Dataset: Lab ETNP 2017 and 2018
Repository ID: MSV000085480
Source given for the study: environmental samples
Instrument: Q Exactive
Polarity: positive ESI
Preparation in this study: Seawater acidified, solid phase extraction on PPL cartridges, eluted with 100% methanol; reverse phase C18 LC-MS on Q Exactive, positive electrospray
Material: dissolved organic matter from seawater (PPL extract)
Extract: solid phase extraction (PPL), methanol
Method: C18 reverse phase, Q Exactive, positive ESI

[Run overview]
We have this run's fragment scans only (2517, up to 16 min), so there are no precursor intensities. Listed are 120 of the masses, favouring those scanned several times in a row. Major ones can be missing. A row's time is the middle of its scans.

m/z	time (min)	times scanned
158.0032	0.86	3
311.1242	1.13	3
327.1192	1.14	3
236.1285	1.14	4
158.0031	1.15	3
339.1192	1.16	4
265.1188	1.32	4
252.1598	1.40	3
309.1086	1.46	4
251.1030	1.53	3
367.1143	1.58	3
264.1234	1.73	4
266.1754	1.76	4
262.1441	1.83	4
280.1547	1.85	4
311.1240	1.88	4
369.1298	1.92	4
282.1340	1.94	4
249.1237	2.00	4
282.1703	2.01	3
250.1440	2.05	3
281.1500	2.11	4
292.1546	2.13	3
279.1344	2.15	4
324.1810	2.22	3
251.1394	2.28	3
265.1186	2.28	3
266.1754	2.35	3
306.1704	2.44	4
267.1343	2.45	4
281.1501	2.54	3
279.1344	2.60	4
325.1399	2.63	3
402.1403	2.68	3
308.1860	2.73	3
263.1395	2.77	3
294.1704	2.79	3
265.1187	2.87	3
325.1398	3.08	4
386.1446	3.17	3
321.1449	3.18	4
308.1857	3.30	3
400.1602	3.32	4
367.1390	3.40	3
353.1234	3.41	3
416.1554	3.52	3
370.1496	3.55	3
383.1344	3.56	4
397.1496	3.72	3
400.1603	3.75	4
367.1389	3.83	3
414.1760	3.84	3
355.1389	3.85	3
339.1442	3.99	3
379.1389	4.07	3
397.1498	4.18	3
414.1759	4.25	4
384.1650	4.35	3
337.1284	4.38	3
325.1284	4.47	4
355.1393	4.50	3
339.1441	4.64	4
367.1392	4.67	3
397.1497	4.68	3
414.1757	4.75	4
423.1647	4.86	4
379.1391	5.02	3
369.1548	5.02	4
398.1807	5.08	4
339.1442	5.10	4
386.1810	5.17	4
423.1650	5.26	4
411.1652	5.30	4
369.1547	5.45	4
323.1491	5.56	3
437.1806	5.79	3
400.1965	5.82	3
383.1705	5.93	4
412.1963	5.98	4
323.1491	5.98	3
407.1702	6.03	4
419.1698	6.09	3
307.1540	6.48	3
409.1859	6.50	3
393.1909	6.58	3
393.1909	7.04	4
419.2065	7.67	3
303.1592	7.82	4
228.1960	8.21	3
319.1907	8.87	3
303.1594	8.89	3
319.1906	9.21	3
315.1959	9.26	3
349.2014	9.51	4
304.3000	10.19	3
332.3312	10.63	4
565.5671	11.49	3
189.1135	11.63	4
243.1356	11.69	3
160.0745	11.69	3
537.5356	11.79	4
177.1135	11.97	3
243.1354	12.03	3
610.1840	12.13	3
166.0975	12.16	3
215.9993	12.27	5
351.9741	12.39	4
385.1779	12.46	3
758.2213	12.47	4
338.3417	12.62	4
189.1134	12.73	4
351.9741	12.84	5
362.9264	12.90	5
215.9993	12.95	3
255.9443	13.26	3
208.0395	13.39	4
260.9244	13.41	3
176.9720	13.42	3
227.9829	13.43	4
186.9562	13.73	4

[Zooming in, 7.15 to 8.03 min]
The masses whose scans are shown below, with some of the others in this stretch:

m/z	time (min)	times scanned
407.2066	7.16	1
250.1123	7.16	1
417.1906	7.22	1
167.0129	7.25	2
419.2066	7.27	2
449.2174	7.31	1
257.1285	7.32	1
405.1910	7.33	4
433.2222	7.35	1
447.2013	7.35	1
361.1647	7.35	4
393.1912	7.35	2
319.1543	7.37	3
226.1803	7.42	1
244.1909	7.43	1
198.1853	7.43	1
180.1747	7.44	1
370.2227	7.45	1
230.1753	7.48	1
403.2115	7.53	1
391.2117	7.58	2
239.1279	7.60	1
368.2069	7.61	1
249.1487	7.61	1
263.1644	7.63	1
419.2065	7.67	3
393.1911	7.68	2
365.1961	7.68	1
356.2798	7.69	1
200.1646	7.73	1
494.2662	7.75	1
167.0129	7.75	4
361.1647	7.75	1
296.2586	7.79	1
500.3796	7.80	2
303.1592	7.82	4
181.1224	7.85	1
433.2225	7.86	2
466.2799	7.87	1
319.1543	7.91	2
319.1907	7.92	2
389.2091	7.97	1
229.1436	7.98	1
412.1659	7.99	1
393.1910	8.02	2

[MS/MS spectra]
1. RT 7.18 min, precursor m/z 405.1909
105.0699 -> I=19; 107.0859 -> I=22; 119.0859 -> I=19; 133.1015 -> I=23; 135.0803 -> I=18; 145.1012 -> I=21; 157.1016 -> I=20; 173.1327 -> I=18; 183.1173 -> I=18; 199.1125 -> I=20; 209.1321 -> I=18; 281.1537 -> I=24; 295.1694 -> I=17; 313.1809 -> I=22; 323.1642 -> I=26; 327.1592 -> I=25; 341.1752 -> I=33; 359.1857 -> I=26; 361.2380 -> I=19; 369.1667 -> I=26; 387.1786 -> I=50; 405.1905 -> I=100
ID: Ion C22H29O7+, likely [M+H]+ of C22H28O7; structure open.
Fragment ions:
  m/z 105.0699 C8H9+
  m/z 107.0859 C8H11+
  m/z 119.0859 C9H11+
  m/z 133.1015 C10H13+
  m/z 135.0803 C9H11O+
  m/z 145.1012 C11H13+
  m/z 157.1016 C12H13+
  m/z 173.1327 C13H17+
  m/z 183.1173 C14H15+
  m/z 199.1125 C14H15O+
  m/z 209.1321 C16H17+
  m/z 281.1537 C19H21O2+
  m/z 295.1694 C20H23O2+
  m/z 313.1809 C20H25O3+ (C2H4O4 lost)
  m/z 323.1642 C21H23O3+
  m/z 327.1592 C20H23O4+ (C2H6O3 lost)
  m/z 341.1752 C21H25O4+ (CH2O2 + H2O lost)
  m/z 359.1857 C21H27O5+ (CH2O2 lost)
  m/z 405.1905 C22H29O7+ (precursor)

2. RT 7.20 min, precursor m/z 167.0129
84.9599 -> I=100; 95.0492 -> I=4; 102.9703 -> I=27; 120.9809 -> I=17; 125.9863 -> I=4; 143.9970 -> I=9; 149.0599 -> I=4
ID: Likely inorganic or metal-containing ion.

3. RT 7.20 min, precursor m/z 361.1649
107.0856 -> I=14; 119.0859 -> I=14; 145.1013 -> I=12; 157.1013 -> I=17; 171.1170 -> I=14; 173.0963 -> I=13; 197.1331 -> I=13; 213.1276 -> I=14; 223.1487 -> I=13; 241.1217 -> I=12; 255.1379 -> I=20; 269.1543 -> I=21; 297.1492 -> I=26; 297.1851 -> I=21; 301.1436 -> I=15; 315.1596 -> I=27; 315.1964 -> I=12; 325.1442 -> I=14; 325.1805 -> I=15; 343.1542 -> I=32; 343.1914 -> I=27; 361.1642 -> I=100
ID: Ion C20H25O6+, likely [M+H]+ of C20H24O6; structure open.
Fragment ions:
  m/z 107.0856 C8H11+
  m/z 119.0859 C9H11+
  m/z 145.1013 C11H13+
  m/z 157.1013 C12H13+
  m/z 171.1170 C13H15+
  m/z 173.0963 C12H13O+
  m/z 197.1331 C15H17+
  m/z 213.1276 C15H17O+
  m/z 223.1487 C17H19+
  m/z 241.1217 C16H17O2+
  m/z 255.1379 C17H19O2+
  m/z 269.1543 C18H21O2+ (C2H4O4 lost)
  m/z 297.1492 C19H21O3+ (CH2O2 + H2O lost)
  m/z 301.1436 C18H21O4+ (C2H4O2 lost)
  m/z 315.1596 C19H23O4+ (CH2O2 lost)
  m/z 325.1442 C20H21O4+ (2 H2O lost)
  m/z 343.1542 C20H23O5+ (H2O lost)
  m/z 361.1642 C20H25O6+ (precursor)

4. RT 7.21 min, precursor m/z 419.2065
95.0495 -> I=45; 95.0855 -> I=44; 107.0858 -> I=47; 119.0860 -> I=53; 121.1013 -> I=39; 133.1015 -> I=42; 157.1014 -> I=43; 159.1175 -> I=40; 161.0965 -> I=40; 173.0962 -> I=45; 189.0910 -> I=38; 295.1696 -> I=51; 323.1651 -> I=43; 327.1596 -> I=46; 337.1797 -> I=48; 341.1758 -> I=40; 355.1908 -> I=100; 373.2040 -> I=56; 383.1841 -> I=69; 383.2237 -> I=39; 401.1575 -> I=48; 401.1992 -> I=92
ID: Ion C23H31O7+, likely [M+H]+ of C23H30O7; structure open.
Fragment ions:
  m/z 95.0495 C6H7O+
  m/z 95.0855 C7H11+
  m/z 107.0858 C8H11+
  m/z 119.0860 C9H11+
  m/z 121.1013 C9H13+
  m/z 133.1015 C10H13+
  m/z 157.1014 C12H13+
  m/z 159.1175 C12H15+
  m/z 161.0965 C11H13O+
  m/z 173.0962 C12H13O+
  m/z 189.0910 C12H13O2+
  m/z 295.1696 C20H23O2+
  m/z 323.1651 C21H23O3+
  m/z 327.1596 C20H23O4+ (C3H8O3 lost)
  m/z 337.1797 C22H25O3+
  m/z 341.1758 C21H25O4+ (C2H6O3 lost)
  m/z 355.1908 C22H27O4+ (CH2O2 + H2O lost)

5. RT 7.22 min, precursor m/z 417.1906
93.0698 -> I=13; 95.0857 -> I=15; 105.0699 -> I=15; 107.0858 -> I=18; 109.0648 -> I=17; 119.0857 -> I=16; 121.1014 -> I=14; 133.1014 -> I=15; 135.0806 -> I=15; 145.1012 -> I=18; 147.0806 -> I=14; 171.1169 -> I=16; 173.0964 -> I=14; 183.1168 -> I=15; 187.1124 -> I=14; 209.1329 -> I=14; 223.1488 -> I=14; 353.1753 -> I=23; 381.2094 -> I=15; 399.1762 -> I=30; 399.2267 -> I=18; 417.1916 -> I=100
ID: Best ion formula, uncertain: C23H29O7+.
Fragment ions:
  m/z 93.0698 C7H9+
  m/z 95.0857 C7H11+
  m/z 105.0699 C8H9+
  m/z 107.0858 C8H11+
  m/z 109.0648 C7H9O+
  m/z 119.0857 C9H11+
  m/z 121.1014 C9H13+
  m/z 133.1014 C10H13+
  m/z 135.0806 C9H11O+
  m/z 145.1012 C11H13+
  m/z 147.0806 C10H11O+
  m/z 171.1169 C13H15+
  m/z 173.0964 C12H13O+
  m/z 183.1168 C14H15+
  m/z 187.1124 C13H15O+
  m/z 209.1329 C16H17+
  m/z 223.1488 C17H19+
  m/z 353.1753 C22H25O4+ (CH2O2 + H2O lost)
  m/z 417.1916 C23H29O7+ (precursor)

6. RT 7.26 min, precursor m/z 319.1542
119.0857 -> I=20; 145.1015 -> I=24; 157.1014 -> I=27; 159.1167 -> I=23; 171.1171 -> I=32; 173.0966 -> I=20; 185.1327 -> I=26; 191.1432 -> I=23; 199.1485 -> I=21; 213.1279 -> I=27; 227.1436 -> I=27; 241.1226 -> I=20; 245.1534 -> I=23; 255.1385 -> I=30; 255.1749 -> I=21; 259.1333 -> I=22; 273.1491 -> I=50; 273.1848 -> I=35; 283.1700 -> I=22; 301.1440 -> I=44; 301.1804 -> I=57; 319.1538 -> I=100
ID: Composition C18H23O5+; not identified further.
Fragment ions:
  m/z 119.0857 C9H11+
  m/z 145.1015 C11H13+
  m/z 157.1014 C12H13+
  m/z 159.1167 C12H15+
  m/z 171.1171 C13H15+
  m/z 173.0966 C12H13O+
  m/z 185.1327 C14H17+
  m/z 191.1432 C13H19O+
  m/z 199.1485 C15H19+
  m/z 213.1279 C15H17O+
  m/z 227.1436 C16H19O+ (C2H4O4 lost)
  m/z 241.1226 C16H17O2+ (C2H6O3 lost)
  m/z 245.1534 C16H21O2+ (C2H2O3 lost)
  m/z 255.1385 C17H19O2+ (CH2O2 + H2O lost)
  m/z 259.1333 C16H19O3+ (C2H4O2 lost)
  m/z 273.1491 C17H21O3+ (CH2O2 lost)
  m/z 301.1440 C18H21O4+ (H2O lost)
  m/z 319.1538 C18H23O5+ (precursor)

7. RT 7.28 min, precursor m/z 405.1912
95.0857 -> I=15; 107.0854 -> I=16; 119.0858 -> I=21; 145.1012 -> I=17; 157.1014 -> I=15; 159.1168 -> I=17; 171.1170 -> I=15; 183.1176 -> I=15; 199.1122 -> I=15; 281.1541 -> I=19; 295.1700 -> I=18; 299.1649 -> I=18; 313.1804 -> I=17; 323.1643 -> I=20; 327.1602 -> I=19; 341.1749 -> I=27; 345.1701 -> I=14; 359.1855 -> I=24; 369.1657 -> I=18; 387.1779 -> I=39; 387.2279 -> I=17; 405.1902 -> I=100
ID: Ion C22H29O7+, likely [M+H]+ of C22H28O7; structure open.
Fragment ions:
  m/z 95.0857 C7H11+
  m/z 107.0854 C8H11+
  m/z 119.0858 C9H11+
  m/z 145.1012 C11H13+
  m/z 157.1014 C12H13+
  m/z 159.1168 C12H15+
  m/z 171.1170 C13H15+
  m/z 183.1176 C14H15+
  m/z 199.1122 C14H15O+
  m/z 281.1541 C19H21O2+
  m/z 295.1700 C20H23O2+
  m/z 299.1649 C19H23O3+
  m/z 313.1804 C20H25O3+ (C2H4O4 lost)
  m/z 323.1643 C21H23O3+
  m/z 327.1602 C20H23O4+ (C2H6O3 lost)
  m/z 341.1749 C21H25O4+ (CH2O2 + H2O lost)
  m/z 345.1701 C20H25O5+ (C2H4O2 lost)
  m/z 359.1855 C21H27O5+ (CH2O2 lost)
  m/z 405.1902 C22H29O7+ (precursor)

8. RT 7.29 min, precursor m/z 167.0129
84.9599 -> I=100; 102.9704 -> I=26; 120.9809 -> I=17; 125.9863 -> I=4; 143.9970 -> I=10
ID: Likely inorganic or metal-containing ion.

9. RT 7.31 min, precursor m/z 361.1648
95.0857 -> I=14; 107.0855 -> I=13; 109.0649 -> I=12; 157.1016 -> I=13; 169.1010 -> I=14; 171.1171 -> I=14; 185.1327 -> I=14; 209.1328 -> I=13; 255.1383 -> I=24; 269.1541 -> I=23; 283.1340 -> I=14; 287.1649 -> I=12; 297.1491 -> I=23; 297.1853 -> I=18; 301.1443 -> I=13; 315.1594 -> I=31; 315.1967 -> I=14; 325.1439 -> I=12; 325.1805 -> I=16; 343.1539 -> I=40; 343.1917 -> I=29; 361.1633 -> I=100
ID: Ion C20H25O6+, likely [M+H]+ of C20H24O6; structure open.
Fragment ions:
  m/z 95.0857 C7H11+
  m/z 107.0855 C8H11+
  m/z 109.0649 C7H9O+
  m/z 157.1016 C12H13+
  m/z 169.1010 C13H13+
  m/z 171.1171 C13H15+
  m/z 185.1327 C14H17+
  m/z 209.1328 C16H17+
  m/z 255.1383 C17H19O2+
  m/z 269.1541 C18H21O2+ (C2H4O4 lost)
  m/z 283.1340 C18H19O3+ (C2H6O3 lost)
  m/z 287.1649 C18H23O3+ (C2H2O3 lost)
  m/z 297.1491 C19H21O3+ (CH2O2 + H2O lost)
  m/z 301.1443 C18H21O4+ (C2H4O2 lost)
  m/z 315.1594 C19H23O4+ (CH2O2 lost)
  m/z 325.1439 C20H21O4+ (2 H2O lost)
  m/z 343.1539 C20H23O5+ (H2O lost)
  m/z 361.1633 C20H25O6+ (precursor)

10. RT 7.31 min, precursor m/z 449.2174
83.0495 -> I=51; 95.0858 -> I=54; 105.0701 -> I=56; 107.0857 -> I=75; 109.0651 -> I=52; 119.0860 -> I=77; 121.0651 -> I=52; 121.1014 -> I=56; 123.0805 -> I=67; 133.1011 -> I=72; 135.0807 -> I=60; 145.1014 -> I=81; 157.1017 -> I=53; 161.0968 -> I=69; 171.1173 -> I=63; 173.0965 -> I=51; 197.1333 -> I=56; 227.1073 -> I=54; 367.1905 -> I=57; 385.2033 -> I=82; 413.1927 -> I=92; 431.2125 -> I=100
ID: Best ion formula, uncertain: C24H33O8+.
Fragment ions:
  m/z 83.0495 C5H7O+
  m/z 95.0858 C7H11+
  m/z 105.0701 C8H9+
  m/z 107.0857 C8H11+
  m/z 109.0651 C7H9O+
  m/z 119.0860 C9H11+
  m/z 121.0651 C8H9O+
  m/z 121.1014 C9H13+
  m/z 123.0805 C8H11O+
  m/z 133.1011 C10H13+
  m/z 135.0807 C9H11O+
  m/z 145.1014 C11H13+
  m/z 157.1017 C12H13+
  m/z 161.0968 C11H13O+
  m/z 171.1173 C13H15+
  m/z 173.0965 C12H13O+
  m/z 197.1333 C15H17+
  m/z 227.1073 C15H15O2+
  m/z 367.1905 C23H27O4+

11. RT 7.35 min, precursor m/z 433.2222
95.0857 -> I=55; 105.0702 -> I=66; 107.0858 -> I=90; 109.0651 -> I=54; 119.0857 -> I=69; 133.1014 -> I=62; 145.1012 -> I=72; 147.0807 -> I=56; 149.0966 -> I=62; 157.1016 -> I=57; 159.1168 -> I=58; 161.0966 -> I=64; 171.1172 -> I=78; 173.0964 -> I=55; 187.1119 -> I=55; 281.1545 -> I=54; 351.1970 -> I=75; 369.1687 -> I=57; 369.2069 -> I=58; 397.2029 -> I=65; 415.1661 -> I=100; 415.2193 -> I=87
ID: Best ion formula, uncertain: C24H33O7+.
Fragment ions:
  m/z 95.0857 C7H11+
  m/z 105.0702 C8H9+
  m/z 107.0858 C8H11+
  m/z 109.0651 C7H9O+
  m/z 119.0857 C9H11+
  m/z 133.1014 C10H13+
  m/z 145.1012 C11H13+
  m/z 147.0807 C10H11O+
  m/z 149.0966 C10H13O+
  m/z 157.1016 C12H13+
  m/z 159.1168 C12H15+
  m/z 161.0966 C11H13O+
  m/z 171.1172 C13H15+
  m/z 173.0964 C12H13O+
  m/z 187.1119 C13H15O+
  m/z 281.1545 C19H21O2+
  m/z 351.1970 C23H27O3+
  m/z 369.2069 C23H29O4+ (CH2O2 + H2O lost)

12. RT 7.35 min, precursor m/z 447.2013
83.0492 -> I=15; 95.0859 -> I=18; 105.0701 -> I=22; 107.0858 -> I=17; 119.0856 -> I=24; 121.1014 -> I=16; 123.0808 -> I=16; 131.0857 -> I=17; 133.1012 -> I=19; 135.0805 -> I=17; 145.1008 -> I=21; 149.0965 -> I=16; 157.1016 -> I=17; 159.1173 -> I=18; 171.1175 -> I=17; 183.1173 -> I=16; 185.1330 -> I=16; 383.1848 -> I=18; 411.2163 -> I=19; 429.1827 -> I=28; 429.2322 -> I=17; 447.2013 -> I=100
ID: Best ion formula, uncertain: C24H31O8+.
Fragment ions:
  m/z 83.0492 C5H7O+
  m/z 95.0859 C7H11+
  m/z 105.0701 C8H9+
  m/z 107.0858 C8H11+
  m/z 119.0856 C9H11+
  m/z 121.1014 C9H13+
  m/z 123.0808 C8H11O+
  m/z 131.0857 C10H11+
  m/z 133.1012 C10H13+
  m/z 135.0805 C9H11O+
  m/z 145.1008 C11H13+
  m/z 149.0965 C10H13O+
  m/z 157.1016 C12H13+
  m/z 159.1173 C12H15+
  m/z 171.1175 C13H15+
  m/z 183.1173 C14H15+
  m/z 185.1330 C14H17+
  m/z 383.1848 C23H27O5+ (CH2O2 + H2O lost)
  m/z 447.2013 C24H31O8+ (precursor)

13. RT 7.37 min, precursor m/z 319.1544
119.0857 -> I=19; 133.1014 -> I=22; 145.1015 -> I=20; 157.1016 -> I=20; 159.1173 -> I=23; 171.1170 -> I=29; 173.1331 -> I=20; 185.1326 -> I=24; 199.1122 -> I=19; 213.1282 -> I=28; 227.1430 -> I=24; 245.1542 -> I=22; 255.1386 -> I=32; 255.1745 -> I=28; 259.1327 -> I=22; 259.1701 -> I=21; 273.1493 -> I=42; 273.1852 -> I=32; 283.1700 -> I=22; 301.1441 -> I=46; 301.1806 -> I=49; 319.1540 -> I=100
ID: Composition C18H23O5+; not identified further.
Fragment ions:
  m/z 119.0857 C9H11+
  m/z 133.1014 C10H13+
  m/z 145.1015 C11H13+
  m/z 157.1016 C12H13+
  m/z 159.1173 C12H15+
  m/z 171.1170 C13H15+
  m/z 173.1331 C13H17+
  m/z 185.1326 C14H17+
  m/z 199.1122 C14H15O+
  m/z 213.1282 C15H17O+
  m/z 227.1430 C16H19O+ (C2H4O4 lost)
  m/z 245.1542 C16H21O2+ (C2H2O3 lost)
  m/z 255.1386 C17H19O2+ (CH2O2 + H2O lost)
  m/z 259.1327 C16H19O3+ (C2H4O2 lost)
  m/z 273.1493 C17H21O3+ (CH2O2 lost)
  m/z 301.1441 C18H21O4+ (H2O lost)
  m/z 319.1540 C18H23O5+ (precursor)

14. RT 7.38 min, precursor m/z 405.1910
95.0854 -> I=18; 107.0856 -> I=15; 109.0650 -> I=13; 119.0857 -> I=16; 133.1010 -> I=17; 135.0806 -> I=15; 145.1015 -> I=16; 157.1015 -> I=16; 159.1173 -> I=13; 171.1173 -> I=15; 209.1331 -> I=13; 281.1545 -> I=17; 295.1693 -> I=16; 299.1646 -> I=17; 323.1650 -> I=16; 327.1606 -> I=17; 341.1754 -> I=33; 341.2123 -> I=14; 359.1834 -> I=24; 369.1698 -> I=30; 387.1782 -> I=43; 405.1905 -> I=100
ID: Ion C22H29O7+, likely [M+H]+ of C22H28O7; structure open.
Fragment ions:
  m/z 95.0854 C7H11+
  m/z 107.0856 C8H11+
  m/z 109.0650 C7H9O+
  m/z 119.0857 C9H11+
  m/z 133.1010 C10H13+
  m/z 135.0806 C9H11O+
  m/z 145.1015 C11H13+
  m/z 157.1015 C12H13+
  m/z 159.1173 C12H15+
  m/z 171.1173 C13H15+
  m/z 209.1331 C16H17+
  m/z 281.1545 C19H21O2+
  m/z 295.1693 C20H23O2+
  m/z 299.1646 C19H23O3+
  m/z 323.1650 C21H23O3+
  m/z 341.1754 C21H25O4+ (CH2O2 + H2O lost)
  m/z 369.1698 C22H25O5+ (2 H2O lost)
  m/z 405.1905 C22H29O7+ (precursor)

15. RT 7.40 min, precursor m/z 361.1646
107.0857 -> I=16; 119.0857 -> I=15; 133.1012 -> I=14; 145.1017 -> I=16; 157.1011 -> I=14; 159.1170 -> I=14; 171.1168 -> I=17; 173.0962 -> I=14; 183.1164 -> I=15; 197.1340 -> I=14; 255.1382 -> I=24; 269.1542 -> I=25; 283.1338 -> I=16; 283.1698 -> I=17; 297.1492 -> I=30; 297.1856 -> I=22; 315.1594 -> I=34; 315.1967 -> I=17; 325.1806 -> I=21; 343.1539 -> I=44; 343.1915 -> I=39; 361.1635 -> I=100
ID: Ion C20H25O6+, likely [M+H]+ of C20H24O6; structure open.
Fragment ions:
  m/z 107.0857 C8H11+
  m/z 119.0857 C9H11+
  m/z 133.1012 C10H13+
  m/z 145.1017 C11H13+
  m/z 157.1011 C12H13+
  m/z 159.1170 C12H15+
  m/z 171.1168 C13H15+
  m/z 173.0962 C12H13O+
  m/z 183.1164 C14H15+
  m/z 255.1382 C17H19O2+
  m/z 269.1542 C18H21O2+ (C2H4O4 lost)
  m/z 283.1338 C18H19O3+ (C2H6O3 lost)
  m/z 283.1698 C19H23O2+ (CH2O4 lost)
  m/z 297.1492 C19H21O3+ (CH2O2 + H2O lost)
  m/z 315.1594 C19H23O4+ (CH2O2 lost)
  m/z 343.1539 C20H23O5+ (H2O lost)
  m/z 361.1635 C20H25O6+ (precursor)

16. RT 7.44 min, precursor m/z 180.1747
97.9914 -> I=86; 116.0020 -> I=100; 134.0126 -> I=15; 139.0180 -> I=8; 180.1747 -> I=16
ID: Composition C12H22N+; not identified further. A better scan would help confirm this. Some main peaks are unassigned, so the spectrum may be mixed.

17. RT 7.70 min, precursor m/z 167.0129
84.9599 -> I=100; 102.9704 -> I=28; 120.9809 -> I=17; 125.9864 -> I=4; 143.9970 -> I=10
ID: Likely inorganic or metal-containing ion.

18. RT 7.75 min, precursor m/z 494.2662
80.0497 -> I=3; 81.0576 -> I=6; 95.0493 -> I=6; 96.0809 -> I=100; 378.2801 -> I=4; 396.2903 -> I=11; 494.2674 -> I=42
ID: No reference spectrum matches. Tentative formulas, best first: C28H36N3O5+, score 0.09. Mass differences fit H3PO4 to 396.2903. Low-mass fragments fit 96.0809 C6H10N+, 95.0493 C6H7O+.

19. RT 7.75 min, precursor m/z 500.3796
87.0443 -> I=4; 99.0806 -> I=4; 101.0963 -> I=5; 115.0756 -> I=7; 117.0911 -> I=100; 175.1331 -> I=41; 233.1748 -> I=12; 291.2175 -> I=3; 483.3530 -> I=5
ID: Likely PPG (8), CC(O)COC(C)COC(C)COC(C)COC(C)COC(C)COC(C)COC(C)CO (C24H50O9, [M+NH4]+). Likely class: Organooxygen compounds.
Candidates for C24H50O9 [M+NH4]+, with the chance of each:
  PPG (8), CC(O)COC(C)COC(C)COC(C)COC(C)COC(C)COC(C)COC(C)CO (0.75)
  OCCCOCCCOCCCOCCCOCCCOCCCOCCCOCCCO (0.05)
  CC(O)COC(C)COC(C)COC(C)COCC(C)OCC(C)OCC(C)OCC(C)O (0.04)
  none of these (0.16)
Fragment ions:
  m/z 99.0806 C6H11O+
  m/z 101.0963 C6H13O+
  m/z 115.0756 C6H11O2+
  m/z 117.0911 C6H13O2+
  m/z 175.1331 C9H19O3+
  m/z 233.1748 C12H25O4+
  m/z 483.3530 C24H51O9+ (NH3 lost)

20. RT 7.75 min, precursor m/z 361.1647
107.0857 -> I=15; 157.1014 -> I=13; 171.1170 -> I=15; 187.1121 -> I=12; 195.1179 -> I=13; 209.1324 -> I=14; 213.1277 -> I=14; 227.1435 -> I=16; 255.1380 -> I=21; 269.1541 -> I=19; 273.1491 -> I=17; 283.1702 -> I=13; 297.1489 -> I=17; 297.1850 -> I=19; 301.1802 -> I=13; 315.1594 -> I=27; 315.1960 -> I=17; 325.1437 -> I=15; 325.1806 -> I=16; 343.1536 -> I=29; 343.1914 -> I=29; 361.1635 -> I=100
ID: Ion C20H25O6+, likely [M+H]+ of C20H24O6; structure open.
Fragment ions:
  m/z 107.0857 C8H11+
  m/z 157.1014 C12H13+
  m/z 171.1170 C13H15+
  m/z 187.1121 C13H15O+
  m/z 195.1179 C15H15+
  m/z 209.1324 C16H17+
  m/z 213.1277 C15H17O+
  m/z 227.1435 C16H19O+
  m/z 255.1380 C17H19O2+
  m/z 269.1541 C18H21O2+ (C2H4O4 lost)
  m/z 273.1491 C17H21O3+ (C3H4O3 lost)
  m/z 283.1702 C19H23O2+ (CH2O4 lost)
  m/z 297.1489 C19H21O3+ (CH2O2 + H2O lost)
  m/z 315.1594 C19H23O4+ (CH2O2 lost)
  m/z 325.1437 C20H21O4+ (2 H2O lost)
  m/z 343.1536 C20H23O5+ (H2O lost)
  m/z 361.1635 C20H25O6+ (precursor)

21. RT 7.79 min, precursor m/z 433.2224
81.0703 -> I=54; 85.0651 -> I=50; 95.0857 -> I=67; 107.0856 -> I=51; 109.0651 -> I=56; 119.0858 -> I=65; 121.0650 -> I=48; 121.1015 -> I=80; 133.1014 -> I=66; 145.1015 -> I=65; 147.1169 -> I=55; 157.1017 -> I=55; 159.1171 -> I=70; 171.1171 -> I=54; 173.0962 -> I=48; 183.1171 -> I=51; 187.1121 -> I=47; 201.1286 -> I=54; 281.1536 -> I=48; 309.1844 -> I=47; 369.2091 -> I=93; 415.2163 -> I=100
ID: Best ion formula, uncertain: C24H33O7+.
Fragment ions:
  m/z 81.0703 C6H9+
  m/z 85.0651 C5H9O+
  m/z 95.0857 C7H11+
  m/z 107.0856 C8H11+
  m/z 109.0651 C7H9O+
  m/z 119.0858 C9H11+
  m/z 121.0650 C8H9O+
  m/z 121.1015 C9H13+
  m/z 133.1014 C10H13+
  m/z 145.1015 C11H13+
  m/z 147.1169 C11H15+
  m/z 157.1017 C12H13+
  m/z 159.1171 C12H15+
  m/z 171.1171 C13H15+
  m/z 173.0962 C12H13O+
  m/z 183.1171 C14H15+
  m/z 187.1121 C13H15O+
  m/z 281.1536 C19H21O2+
  m/z 309.1844 C21H25O2+

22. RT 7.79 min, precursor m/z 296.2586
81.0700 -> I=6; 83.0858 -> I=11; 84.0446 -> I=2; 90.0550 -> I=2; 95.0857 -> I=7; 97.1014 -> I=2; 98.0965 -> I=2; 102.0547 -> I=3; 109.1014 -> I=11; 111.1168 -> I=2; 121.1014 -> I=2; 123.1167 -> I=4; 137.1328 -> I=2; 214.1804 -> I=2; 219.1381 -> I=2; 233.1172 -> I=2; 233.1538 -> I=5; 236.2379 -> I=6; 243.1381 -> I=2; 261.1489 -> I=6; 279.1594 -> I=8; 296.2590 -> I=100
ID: Ion C18H34NO2+, likely [M+H]+ of C18H33NO2; structure open.
Fragment ions:
  m/z 81.0700 C6H9+
  m/z 83.0858 C6H11+
  m/z 84.0446 C4H6NO+
  m/z 90.0550 C3H8NO2+
  m/z 95.0857 C7H11+
  m/z 97.1014 C7H13+
  m/z 98.0965 C6H12N+
  m/z 102.0547 C4H8NO2+
  m/z 109.1014 C8H13+
  m/z 111.1168 C8H15+
  m/z 121.1014 C9H13+
  m/z 123.1167 C9H15+
  m/z 137.1328 C10H17+
  m/z 214.1804 C12H24NO2+ (C6H10 lost)
  m/z 236.2379 C16H30N+ (C2H4O2 lost)
  m/z 296.2590 C18H34NO2+ (precursor)

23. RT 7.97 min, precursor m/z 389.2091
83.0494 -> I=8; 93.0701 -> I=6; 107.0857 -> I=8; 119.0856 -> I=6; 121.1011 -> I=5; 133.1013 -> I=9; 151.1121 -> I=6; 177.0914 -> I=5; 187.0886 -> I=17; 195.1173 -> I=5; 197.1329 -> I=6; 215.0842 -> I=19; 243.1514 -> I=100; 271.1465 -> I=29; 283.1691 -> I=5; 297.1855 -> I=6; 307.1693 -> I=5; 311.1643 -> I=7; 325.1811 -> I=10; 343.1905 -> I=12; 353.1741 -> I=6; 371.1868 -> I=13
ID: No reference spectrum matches. Formula: undetermined. Mass differences fit C6H10O4 to 243.1514. Low-mass fragments fit 151.1121 C10H15O+, 133.1013 C10H13+, 121.1011 C9H13+, 119.0856 C9H11+, 107.0857 C8H11+, 93.0701 C7H9+, 83.0494 C5H7O+.

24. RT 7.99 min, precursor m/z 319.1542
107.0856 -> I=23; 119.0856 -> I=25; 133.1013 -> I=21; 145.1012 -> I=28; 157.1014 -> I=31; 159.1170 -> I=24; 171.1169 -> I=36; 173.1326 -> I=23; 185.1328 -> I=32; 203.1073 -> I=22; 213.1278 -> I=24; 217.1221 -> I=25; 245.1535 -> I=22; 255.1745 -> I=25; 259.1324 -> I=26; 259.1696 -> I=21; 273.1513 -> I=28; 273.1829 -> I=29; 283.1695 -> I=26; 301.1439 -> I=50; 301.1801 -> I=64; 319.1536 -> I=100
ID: Composition C18H23O5+; not identified further.
Fragment ions:
  m/z 107.0856 C8H11+
  m/z 119.0856 C9H11+
  m/z 133.1013 C10H13+
  m/z 145.1012 C11H13+
  m/z 157.1014 C12H13+
  m/z 159.1170 C12H15+
  m/z 171.1169 C13H15+
  m/z 173.1326 C13H17+
  m/z 185.1328 C14H17+
  m/z 203.1073 C13H15O2+
  m/z 213.1278 C15H17O+
  m/z 217.1221 C14H17O2+
  m/z 245.1535 C16H21O2+ (C2H2O3 lost)
  m/z 259.1324 C16H19O3+ (C2H4O2 lost)
  m/z 301.1439 C18H21O4+ (H2O lost)
  m/z 319.1536 C18H23O5+ (precursor)

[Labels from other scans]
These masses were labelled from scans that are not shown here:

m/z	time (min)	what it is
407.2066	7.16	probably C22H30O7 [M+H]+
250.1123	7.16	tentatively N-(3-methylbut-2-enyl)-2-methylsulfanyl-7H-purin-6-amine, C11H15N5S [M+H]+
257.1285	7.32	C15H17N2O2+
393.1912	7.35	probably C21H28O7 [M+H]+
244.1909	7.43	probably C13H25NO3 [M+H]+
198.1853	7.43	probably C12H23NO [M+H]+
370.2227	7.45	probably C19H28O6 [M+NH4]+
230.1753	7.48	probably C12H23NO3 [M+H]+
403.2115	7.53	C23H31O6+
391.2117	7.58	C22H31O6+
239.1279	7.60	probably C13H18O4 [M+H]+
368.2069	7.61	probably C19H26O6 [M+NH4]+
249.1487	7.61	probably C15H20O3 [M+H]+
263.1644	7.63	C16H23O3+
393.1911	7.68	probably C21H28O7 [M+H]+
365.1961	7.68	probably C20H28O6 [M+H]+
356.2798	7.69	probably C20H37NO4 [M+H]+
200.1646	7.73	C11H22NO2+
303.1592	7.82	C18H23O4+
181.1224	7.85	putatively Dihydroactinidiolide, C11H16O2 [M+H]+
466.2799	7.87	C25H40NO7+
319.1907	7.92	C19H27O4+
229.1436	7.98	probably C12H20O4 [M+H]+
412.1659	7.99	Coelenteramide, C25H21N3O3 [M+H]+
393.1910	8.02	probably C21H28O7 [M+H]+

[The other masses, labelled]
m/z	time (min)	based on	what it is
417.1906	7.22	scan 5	tentatively C23H29O7+
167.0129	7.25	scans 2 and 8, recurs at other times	probably an inorganic or metal-containing ion (perhaps background, or a peak's tail)
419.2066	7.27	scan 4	probably C23H30O7 [M+H]+
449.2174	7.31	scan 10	tentatively C24H33O8+
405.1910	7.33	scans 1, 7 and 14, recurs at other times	probably C22H28O7 [M+H]+ (perhaps background, or a peak's tail)
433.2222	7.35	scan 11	tentatively C24H33O7+
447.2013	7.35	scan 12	tentatively C24H31O8+
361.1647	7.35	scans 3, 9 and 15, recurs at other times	probably C20H24O6 [M+H]+ (perhaps background, or a peak's tail)
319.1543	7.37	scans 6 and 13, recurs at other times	C18H23O5+ (perhaps background, or a peak's tail)
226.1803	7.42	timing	probably [M+H-H2O]+ of the molecule that gives 244.1909 (C13H25NO3)
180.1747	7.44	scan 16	probably C12H22N+ (the spectrum may be mixed)
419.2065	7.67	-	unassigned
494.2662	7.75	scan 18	unassigned
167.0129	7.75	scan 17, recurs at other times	probably an inorganic or metal-containing ion (perhaps background, or a peak's tail)
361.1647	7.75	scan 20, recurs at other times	probably C20H24O6 [M+H]+ (perhaps background, or a peak's tail)
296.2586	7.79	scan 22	probably C18H33NO2 [M+H]+
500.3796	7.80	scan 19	likely PPG (8), C24H50O9 [M+NH4]+, usually a lab contaminant
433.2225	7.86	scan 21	tentatively C24H33O7+
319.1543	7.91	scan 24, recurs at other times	C18H23O5+ (perhaps background, or a peak's tail)
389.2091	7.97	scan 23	unassigned

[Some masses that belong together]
- At 7.43 min, 2 masses probably come from one molecule, C13H25NO3: 244.1909 [M+H]+ and 226.1803 [M+H-H2O]+.